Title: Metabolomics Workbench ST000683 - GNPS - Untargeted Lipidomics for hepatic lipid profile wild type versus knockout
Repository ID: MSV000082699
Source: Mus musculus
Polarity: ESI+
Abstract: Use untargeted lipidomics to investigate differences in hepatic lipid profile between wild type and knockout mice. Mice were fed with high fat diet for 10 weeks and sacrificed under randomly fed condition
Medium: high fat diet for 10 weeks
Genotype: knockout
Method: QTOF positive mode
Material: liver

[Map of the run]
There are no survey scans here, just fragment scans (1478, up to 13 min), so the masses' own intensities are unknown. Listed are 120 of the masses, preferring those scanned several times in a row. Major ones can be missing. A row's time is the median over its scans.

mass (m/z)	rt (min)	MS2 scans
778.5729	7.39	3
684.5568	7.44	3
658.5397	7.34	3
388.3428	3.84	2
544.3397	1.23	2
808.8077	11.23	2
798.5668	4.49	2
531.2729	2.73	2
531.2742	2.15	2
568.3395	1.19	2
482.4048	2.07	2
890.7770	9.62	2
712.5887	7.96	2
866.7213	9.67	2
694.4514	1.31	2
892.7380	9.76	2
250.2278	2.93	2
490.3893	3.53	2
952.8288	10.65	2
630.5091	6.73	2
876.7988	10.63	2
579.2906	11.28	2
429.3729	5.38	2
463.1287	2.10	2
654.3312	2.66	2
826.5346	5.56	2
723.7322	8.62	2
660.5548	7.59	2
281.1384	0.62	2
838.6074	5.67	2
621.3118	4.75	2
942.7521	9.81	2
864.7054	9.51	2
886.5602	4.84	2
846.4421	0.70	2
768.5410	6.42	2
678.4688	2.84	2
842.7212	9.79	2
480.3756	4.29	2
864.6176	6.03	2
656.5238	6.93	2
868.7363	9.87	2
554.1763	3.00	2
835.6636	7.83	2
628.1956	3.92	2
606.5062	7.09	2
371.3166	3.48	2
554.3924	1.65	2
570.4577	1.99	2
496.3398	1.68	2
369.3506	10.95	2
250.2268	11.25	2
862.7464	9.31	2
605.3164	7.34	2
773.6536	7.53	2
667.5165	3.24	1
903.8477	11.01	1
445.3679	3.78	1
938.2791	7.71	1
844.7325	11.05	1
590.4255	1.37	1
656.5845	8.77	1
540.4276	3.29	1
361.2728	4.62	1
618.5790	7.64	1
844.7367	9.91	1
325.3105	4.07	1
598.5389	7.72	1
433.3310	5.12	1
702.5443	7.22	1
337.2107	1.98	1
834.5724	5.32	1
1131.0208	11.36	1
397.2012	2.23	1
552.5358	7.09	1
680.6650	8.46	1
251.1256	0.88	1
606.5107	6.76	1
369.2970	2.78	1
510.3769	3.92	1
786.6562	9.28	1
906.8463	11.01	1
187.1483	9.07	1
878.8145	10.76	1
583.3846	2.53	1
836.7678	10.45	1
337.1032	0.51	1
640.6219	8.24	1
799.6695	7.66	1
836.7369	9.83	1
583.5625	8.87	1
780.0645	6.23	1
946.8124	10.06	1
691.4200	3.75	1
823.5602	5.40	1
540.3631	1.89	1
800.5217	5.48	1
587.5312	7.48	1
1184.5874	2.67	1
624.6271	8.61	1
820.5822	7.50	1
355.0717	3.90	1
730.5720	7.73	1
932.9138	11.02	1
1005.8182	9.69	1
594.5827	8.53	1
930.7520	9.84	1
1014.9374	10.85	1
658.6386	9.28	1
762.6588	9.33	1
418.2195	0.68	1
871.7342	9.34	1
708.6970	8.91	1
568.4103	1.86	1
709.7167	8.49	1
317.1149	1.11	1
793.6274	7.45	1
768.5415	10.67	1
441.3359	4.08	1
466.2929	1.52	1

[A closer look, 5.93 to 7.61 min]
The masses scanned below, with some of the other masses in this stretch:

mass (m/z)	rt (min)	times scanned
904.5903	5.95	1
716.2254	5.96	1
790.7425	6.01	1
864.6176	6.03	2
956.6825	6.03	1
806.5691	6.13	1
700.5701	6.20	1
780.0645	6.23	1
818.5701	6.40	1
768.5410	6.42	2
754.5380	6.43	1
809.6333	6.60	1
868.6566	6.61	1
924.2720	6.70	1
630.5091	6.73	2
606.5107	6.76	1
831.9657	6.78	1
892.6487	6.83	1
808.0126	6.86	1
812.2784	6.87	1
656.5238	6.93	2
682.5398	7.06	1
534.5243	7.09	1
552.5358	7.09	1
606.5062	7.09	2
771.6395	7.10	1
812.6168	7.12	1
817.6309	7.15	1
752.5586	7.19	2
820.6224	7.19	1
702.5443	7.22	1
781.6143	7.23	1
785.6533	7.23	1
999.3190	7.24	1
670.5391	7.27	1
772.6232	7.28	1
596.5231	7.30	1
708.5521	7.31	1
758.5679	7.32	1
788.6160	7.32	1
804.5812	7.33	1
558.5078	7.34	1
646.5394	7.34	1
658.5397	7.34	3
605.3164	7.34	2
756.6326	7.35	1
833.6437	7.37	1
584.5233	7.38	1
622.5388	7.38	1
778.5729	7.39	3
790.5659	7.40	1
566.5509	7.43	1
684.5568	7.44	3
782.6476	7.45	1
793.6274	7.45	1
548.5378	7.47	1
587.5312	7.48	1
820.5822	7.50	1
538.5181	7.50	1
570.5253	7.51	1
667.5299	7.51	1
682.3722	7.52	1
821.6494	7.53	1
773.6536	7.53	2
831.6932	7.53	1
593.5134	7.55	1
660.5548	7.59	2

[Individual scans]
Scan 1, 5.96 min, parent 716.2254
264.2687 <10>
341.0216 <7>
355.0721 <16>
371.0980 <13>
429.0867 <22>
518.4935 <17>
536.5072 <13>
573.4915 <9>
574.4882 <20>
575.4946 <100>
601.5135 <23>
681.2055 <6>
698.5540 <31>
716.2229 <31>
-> Likely siloxane background ion. This scan alone may not settle the call.

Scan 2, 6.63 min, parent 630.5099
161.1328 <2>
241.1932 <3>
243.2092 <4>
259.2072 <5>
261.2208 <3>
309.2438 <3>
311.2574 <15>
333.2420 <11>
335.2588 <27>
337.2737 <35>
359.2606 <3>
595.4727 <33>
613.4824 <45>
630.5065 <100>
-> diacylglycerol; DG 36:6; C39H64O5; [M+NH4]+.
Annotated peaks:
  630.5065 = C39H68NO5+ (precursor)
  613.4824 = C39H65O5+ (NH3 lost)
  595.4727 = C39H63O4+ (H2O + NH3 lost)
  359.2606 = C23H35O3+
  337.2737 = C21H37O3+
  335.2588 = C21H35O3+
  333.2420 = C21H33O3+
  311.2574 = C19H35O3+
  309.2438 = C19H33O3+
  261.2208 = C18H29O+
  259.2072 = C18H27O+
  243.2092 = C18H27+
  241.1932 = C18H25+
  161.1328 = C12H17+

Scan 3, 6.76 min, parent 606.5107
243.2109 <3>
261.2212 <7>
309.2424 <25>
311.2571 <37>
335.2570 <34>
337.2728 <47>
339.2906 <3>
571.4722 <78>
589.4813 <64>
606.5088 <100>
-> DG 34:4, C37H64O5, [M+NH4]+; diacylglycerol by its class-specific fragments.
Annotated peaks:
  606.5088 = C37H68NO5+ (precursor)
  589.4813 = C37H65O5+ (NH3 lost)
  571.4722 = C37H63O4+ (H2O + NH3 lost)
  337.2728 = C21H37O3+
  335.2570 = C21H35O3+
  311.2571 = C19H35O3+
  309.2424 = C19H33O3+
  261.2212 = C18H29O+

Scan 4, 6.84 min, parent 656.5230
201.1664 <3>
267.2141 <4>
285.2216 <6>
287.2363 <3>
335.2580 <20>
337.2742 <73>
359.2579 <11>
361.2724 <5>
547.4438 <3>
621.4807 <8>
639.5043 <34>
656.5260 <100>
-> [M+NH4]+ of DG 38:7, C41H66O5 (rule-based lipid annotation).
Annotated peaks:
  656.5260 = C41H70NO5+ (precursor)
  361.2724 = C23H37O3+
  359.2579 = C23H35O3+
  337.2742 = C21H37O3+
  335.2580 = C21H35O3+
  287.2363 = C20H31O+
  285.2216 = C20H29O+

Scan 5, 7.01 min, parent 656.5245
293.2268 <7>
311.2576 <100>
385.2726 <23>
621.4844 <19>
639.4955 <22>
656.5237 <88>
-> Lipid: DG 16:1_22:6 (C41H66O5, [M+NH4]+).
Annotated peaks:
  656.5237 = C41H70NO5+ (precursor)
  639.4955 = C41H67O5+ (NH3 lost)
  621.4844 = C41H65O4+ (H2O + NH3 lost)
  385.2726 = C25H37O3+
  311.2576 = C19H35O3+
  293.2268 = C22H29+

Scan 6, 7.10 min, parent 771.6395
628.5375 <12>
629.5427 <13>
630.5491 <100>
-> Tentatively the lipid SM 39:2;O2 (C44H87N2O6P, [M+H]+).

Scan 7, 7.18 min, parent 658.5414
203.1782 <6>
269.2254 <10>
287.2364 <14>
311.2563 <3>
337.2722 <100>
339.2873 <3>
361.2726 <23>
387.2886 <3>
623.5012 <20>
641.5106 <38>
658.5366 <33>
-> The fragments point to diacylglycerol: DG 18:2_20:4, C41H68O5, [M+NH4]+.
Annotated peaks:
  658.5366 = C41H72NO5+ (precursor)
  641.5106 = C41H69O5+ (NH3 lost)
  623.5012 = C41H67O4+ (H2O + NH3 lost)
  361.2726 = C23H37O3+
  337.2722 = C21H37O3+
  287.2364 = C20H31O+
  269.2254 = C20H29+
  203.1782 = C15H23+

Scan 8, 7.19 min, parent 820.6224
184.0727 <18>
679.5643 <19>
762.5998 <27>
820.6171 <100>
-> Lipid: PC O-40:6 (C48H86NO7P, [M+H]+).
Annotated peaks:
  820.6171 = C48H87NO7P+ (precursor)
  184.0727 = C5H15NO4P+

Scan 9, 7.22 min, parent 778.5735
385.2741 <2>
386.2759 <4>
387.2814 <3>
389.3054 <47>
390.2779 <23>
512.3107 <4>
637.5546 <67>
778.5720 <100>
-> Ion C45H81NO7P+, likely [M+H]+ of C45H80NO7P; structure open. Likely class: Glycerophospholipids.
Annotated peaks:
  778.5720 = C45H81NO7P+ (precursor)
  637.5546 = C43H73O3+ (C2H8NO4P lost)
  512.3107 = C27H47NO6P+
  389.3054 = C25H41O3+

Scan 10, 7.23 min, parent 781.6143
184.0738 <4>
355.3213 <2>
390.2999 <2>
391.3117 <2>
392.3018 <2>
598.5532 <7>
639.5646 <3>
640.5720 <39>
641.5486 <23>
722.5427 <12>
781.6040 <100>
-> Likely the lipid SM 38:1;O2 (C43H87N2O6P, [M+Na]+).
Annotated peaks:
  722.5427 = C40H78NNaO6P+ (C3H9N lost)
  640.5720 = C37H80NNaO3P+ (C6H7NO3 lost)

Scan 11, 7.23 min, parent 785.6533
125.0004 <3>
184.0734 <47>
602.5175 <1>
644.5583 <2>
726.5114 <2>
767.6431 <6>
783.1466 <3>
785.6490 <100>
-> Fragments are those of a sphingomyelin. Mass fits SM 40:2;O2, C45H89N2O6P, as [M+H]+.
Annotated peaks:
  785.6490 = C45H90N2O6P+ (precursor)
  767.6431 = C45H88N2O5P+ (H2O lost)
  184.0734 = C5H15NO4P+
  125.0004 = C2H6O4P+

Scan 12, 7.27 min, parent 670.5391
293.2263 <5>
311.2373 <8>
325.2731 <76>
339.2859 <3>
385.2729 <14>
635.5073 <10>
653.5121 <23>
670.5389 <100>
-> DG 17:1_22:6, C42H68O5, [M+NH4]+; diacylglycerol by its class-specific fragments.
Annotated peaks:
  670.5389 = C42H72NO5+ (precursor)
  653.5121 = C42H69O5+ (NH3 lost)
  635.5073 = C42H67O4+ (H2O + NH3 lost)
  385.2729 = C25H37O3+
  325.2731 = C20H37O3+
  311.2373 = C22H31O+
  293.2263 = C22H29+

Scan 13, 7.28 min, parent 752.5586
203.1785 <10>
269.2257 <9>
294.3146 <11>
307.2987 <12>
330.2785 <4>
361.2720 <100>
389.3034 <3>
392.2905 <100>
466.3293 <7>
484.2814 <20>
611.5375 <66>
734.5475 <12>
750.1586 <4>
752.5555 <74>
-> [M+H]+ of PE O-38:5, C43H78NO7P.
Annotated peaks:
  752.5555 = C43H79NO7P+ (precursor)
  734.5475 = C43H77NO6P+ (H2O lost)
  611.5375 = C41H71O3+ (C2H8NO4P lost)
  484.2814 = C25H43NO6P+
  466.3293 = C23H49NO6P+
  392.2905 = C20H43NO4P+
  361.2720 = C23H37O3+
  307.2987 = C21H39O+
  294.3146 = C20H40N+
  269.2257 = C20H29+
  203.1785 = C15H23+

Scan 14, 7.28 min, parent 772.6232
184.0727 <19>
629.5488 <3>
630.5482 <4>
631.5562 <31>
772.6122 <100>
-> ether phosphatidylcholine; PC O-36:2; C44H86NO7P; [M+H]+.
Annotated peaks:
  772.6122 = C44H87NO7P+ (precursor)
  629.5488 = C41H73O4+
  184.0727 = C5H15NO4P+

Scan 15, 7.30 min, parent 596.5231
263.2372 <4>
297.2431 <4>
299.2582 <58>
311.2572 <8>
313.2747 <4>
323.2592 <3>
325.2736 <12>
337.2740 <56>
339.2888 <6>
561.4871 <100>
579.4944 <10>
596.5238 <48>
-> DG 15:0_18:2, C36H66O5, [M+NH4]+; diacylglycerol by its class-specific fragments.
Annotated peaks:
  596.5238 = C36H70NO5+ (precursor)
  579.4944 = C36H67O5+ (NH3 lost)
  561.4871 = C36H65O4+ (H2O + NH3 lost)
  339.2888 = C21H39O3+
  337.2740 = C21H37O3+
  325.2736 = C20H37O3+
  311.2572 = C19H35O3+
  299.2582 = C18H35O3+
  263.2372 = C18H31O+

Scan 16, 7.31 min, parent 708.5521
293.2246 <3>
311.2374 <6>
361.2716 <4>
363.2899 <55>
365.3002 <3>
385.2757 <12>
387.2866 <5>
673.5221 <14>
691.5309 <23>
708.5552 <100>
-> [M+NH4]+ of DG 20:3_22:6, C45H70O5 (rule-based lipid annotation).
Annotated peaks:
  708.5552 = C45H74NO5+ (precursor)
  691.5309 = C45H71O5+ (NH3 lost)
  673.5221 = C45H69O4+ (H2O + NH3 lost)
  387.2866 = C25H39O3+
  385.2757 = C25H37O3+
  363.2899 = C23H39O3+
  361.2716 = C23H37O3+
  311.2374 = C22H31O+
  293.2246 = C22H29+

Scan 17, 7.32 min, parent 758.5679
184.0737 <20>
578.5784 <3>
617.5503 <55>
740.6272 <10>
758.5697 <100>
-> The ion is C42H81NO8P+. Likely class: Glycerophospholipids.
Annotated peaks:
  758.5697 = C42H81NO8P+ (precursor)
  617.5503 = C40H73O4+ (C2H8NO4P lost)
  184.0737 = C5H15NO4P+

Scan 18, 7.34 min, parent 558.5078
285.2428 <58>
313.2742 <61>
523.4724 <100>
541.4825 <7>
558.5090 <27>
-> Lipid: DG 14:0_16:0 (C33H64O5, [M+NH4]+).
Annotated peaks:
  558.5090 = C33H68NO5+ (precursor)
  541.4825 = C33H65O5+ (NH3 lost)
  523.4724 = C33H63O4+ (H2O + NH3 lost)
  313.2742 = C19H37O3+
  285.2428 = C17H33O3+

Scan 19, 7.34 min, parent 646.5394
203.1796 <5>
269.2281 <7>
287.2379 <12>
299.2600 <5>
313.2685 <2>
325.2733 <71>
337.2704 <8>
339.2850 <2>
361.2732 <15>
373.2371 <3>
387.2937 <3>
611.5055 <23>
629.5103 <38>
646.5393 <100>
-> [M+NH4]+ of DG 17:1_20:4, C40H68O5 (rule-based lipid annotation).
Annotated peaks:
  646.5393 = C40H72NO5+ (precursor)
  629.5103 = C40H69O5+ (NH3 lost)
  611.5055 = C40H67O4+ (H2O + NH3 lost)
  361.2732 = C23H37O3+
  325.2733 = C20H37O3+
  287.2379 = C20H31O+
  269.2281 = C20H29+
  203.1796 = C15H23+

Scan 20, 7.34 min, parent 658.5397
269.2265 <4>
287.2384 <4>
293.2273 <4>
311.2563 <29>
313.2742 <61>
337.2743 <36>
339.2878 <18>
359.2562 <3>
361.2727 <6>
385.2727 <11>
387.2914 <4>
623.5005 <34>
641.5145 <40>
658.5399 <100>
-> DG 38:6, C41H68O5, [M+NH4]+; diacylglycerol by its class-specific fragments.
Annotated peaks:
  658.5399 = C41H72NO5+ (precursor)
  641.5145 = C41H69O5+ (NH3 lost)
  623.5005 = C41H67O4+ (H2O + NH3 lost)
  387.2914 = C25H39O3+
  385.2727 = C25H37O3+
  361.2727 = C23H37O3+
  359.2562 = C23H35O3+
  339.2878 = C21H39O3+
  337.2743 = C21H37O3+
  313.2742 = C19H37O3+
  311.2563 = C19H35O3+
  293.2273 = C22H29+
  287.2384 = C20H31O+
  269.2265 = C20H29+

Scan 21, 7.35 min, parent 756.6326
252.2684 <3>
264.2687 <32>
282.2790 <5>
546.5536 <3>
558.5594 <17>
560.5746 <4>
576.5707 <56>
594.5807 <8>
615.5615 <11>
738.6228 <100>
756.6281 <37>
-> The fragments point to hexosylceramide: HexCer 18:1;O2/20:0, C44H85NO8, [M+H]+.
Annotated peaks:
  756.6281 = C44H86NO8+ (precursor)
  738.6228 = C44H84NO7+ (H2O lost)
  594.5807 = C38H76NO3+ (C6H10O5 lost)
  576.5707 = C38H74NO2+ (C6H12O6 lost)
  558.5594 = C38H72NO+ (C6H14O7 lost)
  282.2790 = C18H36NO+
  264.2687 = C18H34N+

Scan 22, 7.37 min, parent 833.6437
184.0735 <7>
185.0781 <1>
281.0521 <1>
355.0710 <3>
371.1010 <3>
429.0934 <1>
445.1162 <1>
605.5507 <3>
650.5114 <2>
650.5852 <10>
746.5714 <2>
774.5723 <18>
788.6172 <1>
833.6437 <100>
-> [M+Na]+ of SM 42:3;O2, C47H91N2O6P.
Annotated peaks:
  833.6437 = C47H91N2NaO6P+ (precursor)
  774.5723 = C44H82NNaO6P+ (C3H9N lost)

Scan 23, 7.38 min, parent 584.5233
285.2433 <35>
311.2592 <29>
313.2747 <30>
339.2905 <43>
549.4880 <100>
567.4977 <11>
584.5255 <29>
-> Level 3: DG 32:1 | C35H66O5 | [M+NH4]+. Only the total of carbons and double bonds is known.
Annotated peaks:
  584.5255 = C35H70NO5+ (precursor)
  567.4977 = C35H67O5+ (NH3 lost)
  549.4880 = C35H65O4+ (H2O + NH3 lost)
  339.2905 = C21H39O3+
  313.2747 = C19H37O3+
  311.2592 = C19H35O3+
  285.2433 = C17H33O3+

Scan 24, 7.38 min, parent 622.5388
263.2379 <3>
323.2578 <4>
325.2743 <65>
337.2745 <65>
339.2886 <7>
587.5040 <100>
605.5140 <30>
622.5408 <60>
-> DG 17:1_18:2, C38H68O5, [M+NH4]+; diacylglycerol by its class-specific fragments.
Annotated peaks:
  622.5408 = C38H72NO5+ (precursor)
  605.5140 = C38H69O5+ (NH3 lost)
  587.5040 = C38H67O4+ (H2O + NH3 lost)
  339.2886 = C21H39O3+
  337.2745 = C21H37O3+
  325.2743 = C20H37O3+
  323.2578 = C20H35O3+

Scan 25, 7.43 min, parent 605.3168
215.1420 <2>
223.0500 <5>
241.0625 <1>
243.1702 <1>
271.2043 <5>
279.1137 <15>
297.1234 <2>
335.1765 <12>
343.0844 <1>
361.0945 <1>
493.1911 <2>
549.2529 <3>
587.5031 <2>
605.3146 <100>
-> Level 3: C33H50O6P2 | [M+H]+ | Bis (2,4-di-tert-butylphenyl) pentaerythritol diphosphite or isomer | CC(C)(C)c1ccc(OP2OCC3(CO2)COP(Oc2ccc(C(C)(C)C)cc2C(C)(C)C)OC3)c(C(C)(C)C)c1.
Annotated peaks:
  605.3146 = C33H51O6P2+ (precursor)
  271.2043 = C19H27O+
  215.1420 = C15H19O+

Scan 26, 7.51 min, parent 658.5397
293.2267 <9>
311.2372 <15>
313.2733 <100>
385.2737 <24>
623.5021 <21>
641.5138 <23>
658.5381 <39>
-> Lipid: DG 16:0_22:6 (C41H68O5, [M+NH4]+).
Annotated peaks:
  658.5381 = C41H72NO5+ (precursor)
  641.5138 = C41H69O5+ (NH3 lost)
  623.5021 = C41H67O4+ (H2O + NH3 lost)
  385.2737 = C25H37O3+
  313.2733 = C19H37O3+
  311.2372 = C22H31O+
  293.2267 = C22H29+

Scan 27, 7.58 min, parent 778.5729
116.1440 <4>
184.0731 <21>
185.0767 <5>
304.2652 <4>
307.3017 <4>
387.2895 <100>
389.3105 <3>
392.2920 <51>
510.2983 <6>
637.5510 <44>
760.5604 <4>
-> The ion is C45H81NO7P+. Likely class: Glycerophospholipids.
Annotated peaks:
  510.2983 = C27H45NO6P+
  387.2895 = C25H39O3+
  184.0731 = C5H15NO4P+
  116.1440 = C7H18N+

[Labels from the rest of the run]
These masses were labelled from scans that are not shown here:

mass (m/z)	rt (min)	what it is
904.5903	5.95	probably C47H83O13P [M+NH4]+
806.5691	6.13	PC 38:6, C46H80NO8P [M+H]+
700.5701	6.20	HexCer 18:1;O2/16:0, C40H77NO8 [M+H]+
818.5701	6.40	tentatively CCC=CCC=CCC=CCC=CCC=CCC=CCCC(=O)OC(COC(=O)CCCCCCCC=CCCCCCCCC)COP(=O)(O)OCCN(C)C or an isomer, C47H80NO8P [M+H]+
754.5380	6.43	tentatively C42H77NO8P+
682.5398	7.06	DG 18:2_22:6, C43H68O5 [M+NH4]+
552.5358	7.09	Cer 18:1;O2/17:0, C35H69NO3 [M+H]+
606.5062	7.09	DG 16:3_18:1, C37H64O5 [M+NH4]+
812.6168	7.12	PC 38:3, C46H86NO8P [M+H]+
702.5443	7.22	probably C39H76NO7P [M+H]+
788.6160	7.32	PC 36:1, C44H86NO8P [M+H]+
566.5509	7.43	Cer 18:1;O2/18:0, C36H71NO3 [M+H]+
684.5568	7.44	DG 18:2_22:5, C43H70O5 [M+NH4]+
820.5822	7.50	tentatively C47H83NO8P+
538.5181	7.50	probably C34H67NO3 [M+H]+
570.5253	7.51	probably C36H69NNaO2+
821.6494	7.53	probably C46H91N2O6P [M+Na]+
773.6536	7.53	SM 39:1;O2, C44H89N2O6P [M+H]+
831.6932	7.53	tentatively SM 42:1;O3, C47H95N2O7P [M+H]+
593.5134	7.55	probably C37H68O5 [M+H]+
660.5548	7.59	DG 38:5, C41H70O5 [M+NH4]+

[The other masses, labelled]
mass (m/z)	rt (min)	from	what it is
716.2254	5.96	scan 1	probably a siloxane background ion
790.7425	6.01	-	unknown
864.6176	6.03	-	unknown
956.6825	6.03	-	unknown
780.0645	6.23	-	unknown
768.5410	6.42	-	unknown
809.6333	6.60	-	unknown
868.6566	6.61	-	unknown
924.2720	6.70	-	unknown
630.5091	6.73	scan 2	DG 36:6, C39H64O5 [M+NH4]+
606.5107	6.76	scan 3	DG 34:4, C37H64O5 [M+NH4]+
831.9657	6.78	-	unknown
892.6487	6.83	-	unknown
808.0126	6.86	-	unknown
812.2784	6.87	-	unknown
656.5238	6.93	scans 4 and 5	DG 38:7, C41H66O5 [M+NH4]+
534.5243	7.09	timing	probably [M+H-H2O]+ of the molecule that gives 552.5358 (Cer 18:1;O2/17:0)
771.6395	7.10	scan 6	tentatively SM 39:2;O2, C44H87N2O6P [M+H]+
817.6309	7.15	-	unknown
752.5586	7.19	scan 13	PE O-38:5, C43H78NO7P [M+H]+
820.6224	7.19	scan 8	PC O-40:6, C48H86NO7P [M+H]+
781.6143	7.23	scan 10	likely SM 38:1;O2, C43H87N2O6P [M+Na]+
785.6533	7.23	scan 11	SM 40:2;O2, C45H89N2O6P [M+H]+
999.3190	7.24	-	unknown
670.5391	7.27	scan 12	DG 17:1_22:6, C42H68O5 [M+NH4]+
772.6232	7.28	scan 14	PC O-36:2, C44H86NO7P [M+H]+
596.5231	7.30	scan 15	DG 15:0_18:2, C36H66O5 [M+NH4]+
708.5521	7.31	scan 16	DG 20:3_22:6, C45H70O5 [M+NH4]+
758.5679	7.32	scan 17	C42H81NO8P+
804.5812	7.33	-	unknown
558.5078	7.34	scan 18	DG 14:0_16:0, C33H64O5 [M+NH4]+
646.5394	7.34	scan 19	DG 17:1_20:4, C40H68O5 [M+NH4]+
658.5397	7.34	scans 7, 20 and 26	DG 18:2_20:4, C41H68O5 [M+NH4]+
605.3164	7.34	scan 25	tentatively Bis (2,4-di-tert-butylphenyl) pentaerythritol diphosphite or an isomer, C33H50O6P2 [M+H]+, usually a lab contaminant
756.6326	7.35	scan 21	HexCer 18:1;O2/20:0, C44H85NO8 [M+H]+
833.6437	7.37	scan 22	SM 42:3;O2, C47H91N2O6P [M+Na]+
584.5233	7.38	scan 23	DG 32:1, C35H66O5 [M+NH4]+
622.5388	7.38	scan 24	DG 17:1_18:2, C38H68O5 [M+NH4]+
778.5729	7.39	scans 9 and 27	probably C45H80NO7P [M+H]+
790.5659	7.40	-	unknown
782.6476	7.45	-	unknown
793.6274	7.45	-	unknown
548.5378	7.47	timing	probably [M+H-H2O]+ of the molecule that gives 566.5509 (Cer 18:1;O2/18:0)
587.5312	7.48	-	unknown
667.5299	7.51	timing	probably [M+H]+ of the molecule that gives 684.5568 (DG 18:2_22:5)
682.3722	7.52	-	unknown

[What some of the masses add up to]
- At 7.09 min, 2 masses probably come from one molecule, Cer 18:1;O2/17:0 (C35H69NO3): 552.5358 [M+H]+ and 534.5243 [M+H-H2O]+.
- At 7.43 min, 2 masses probably come from one molecule, Cer 18:1;O2/18:0 (C36H71NO3): 566.5509 [M+H]+ and 548.5378 [M+H-H2O]+.
- At 7.44 min, 2 masses probably come from one molecule, DG 18:2_22:5 (C43H70O5): 684.5568 [M+NH4]+ and 667.5299 [M+H]+.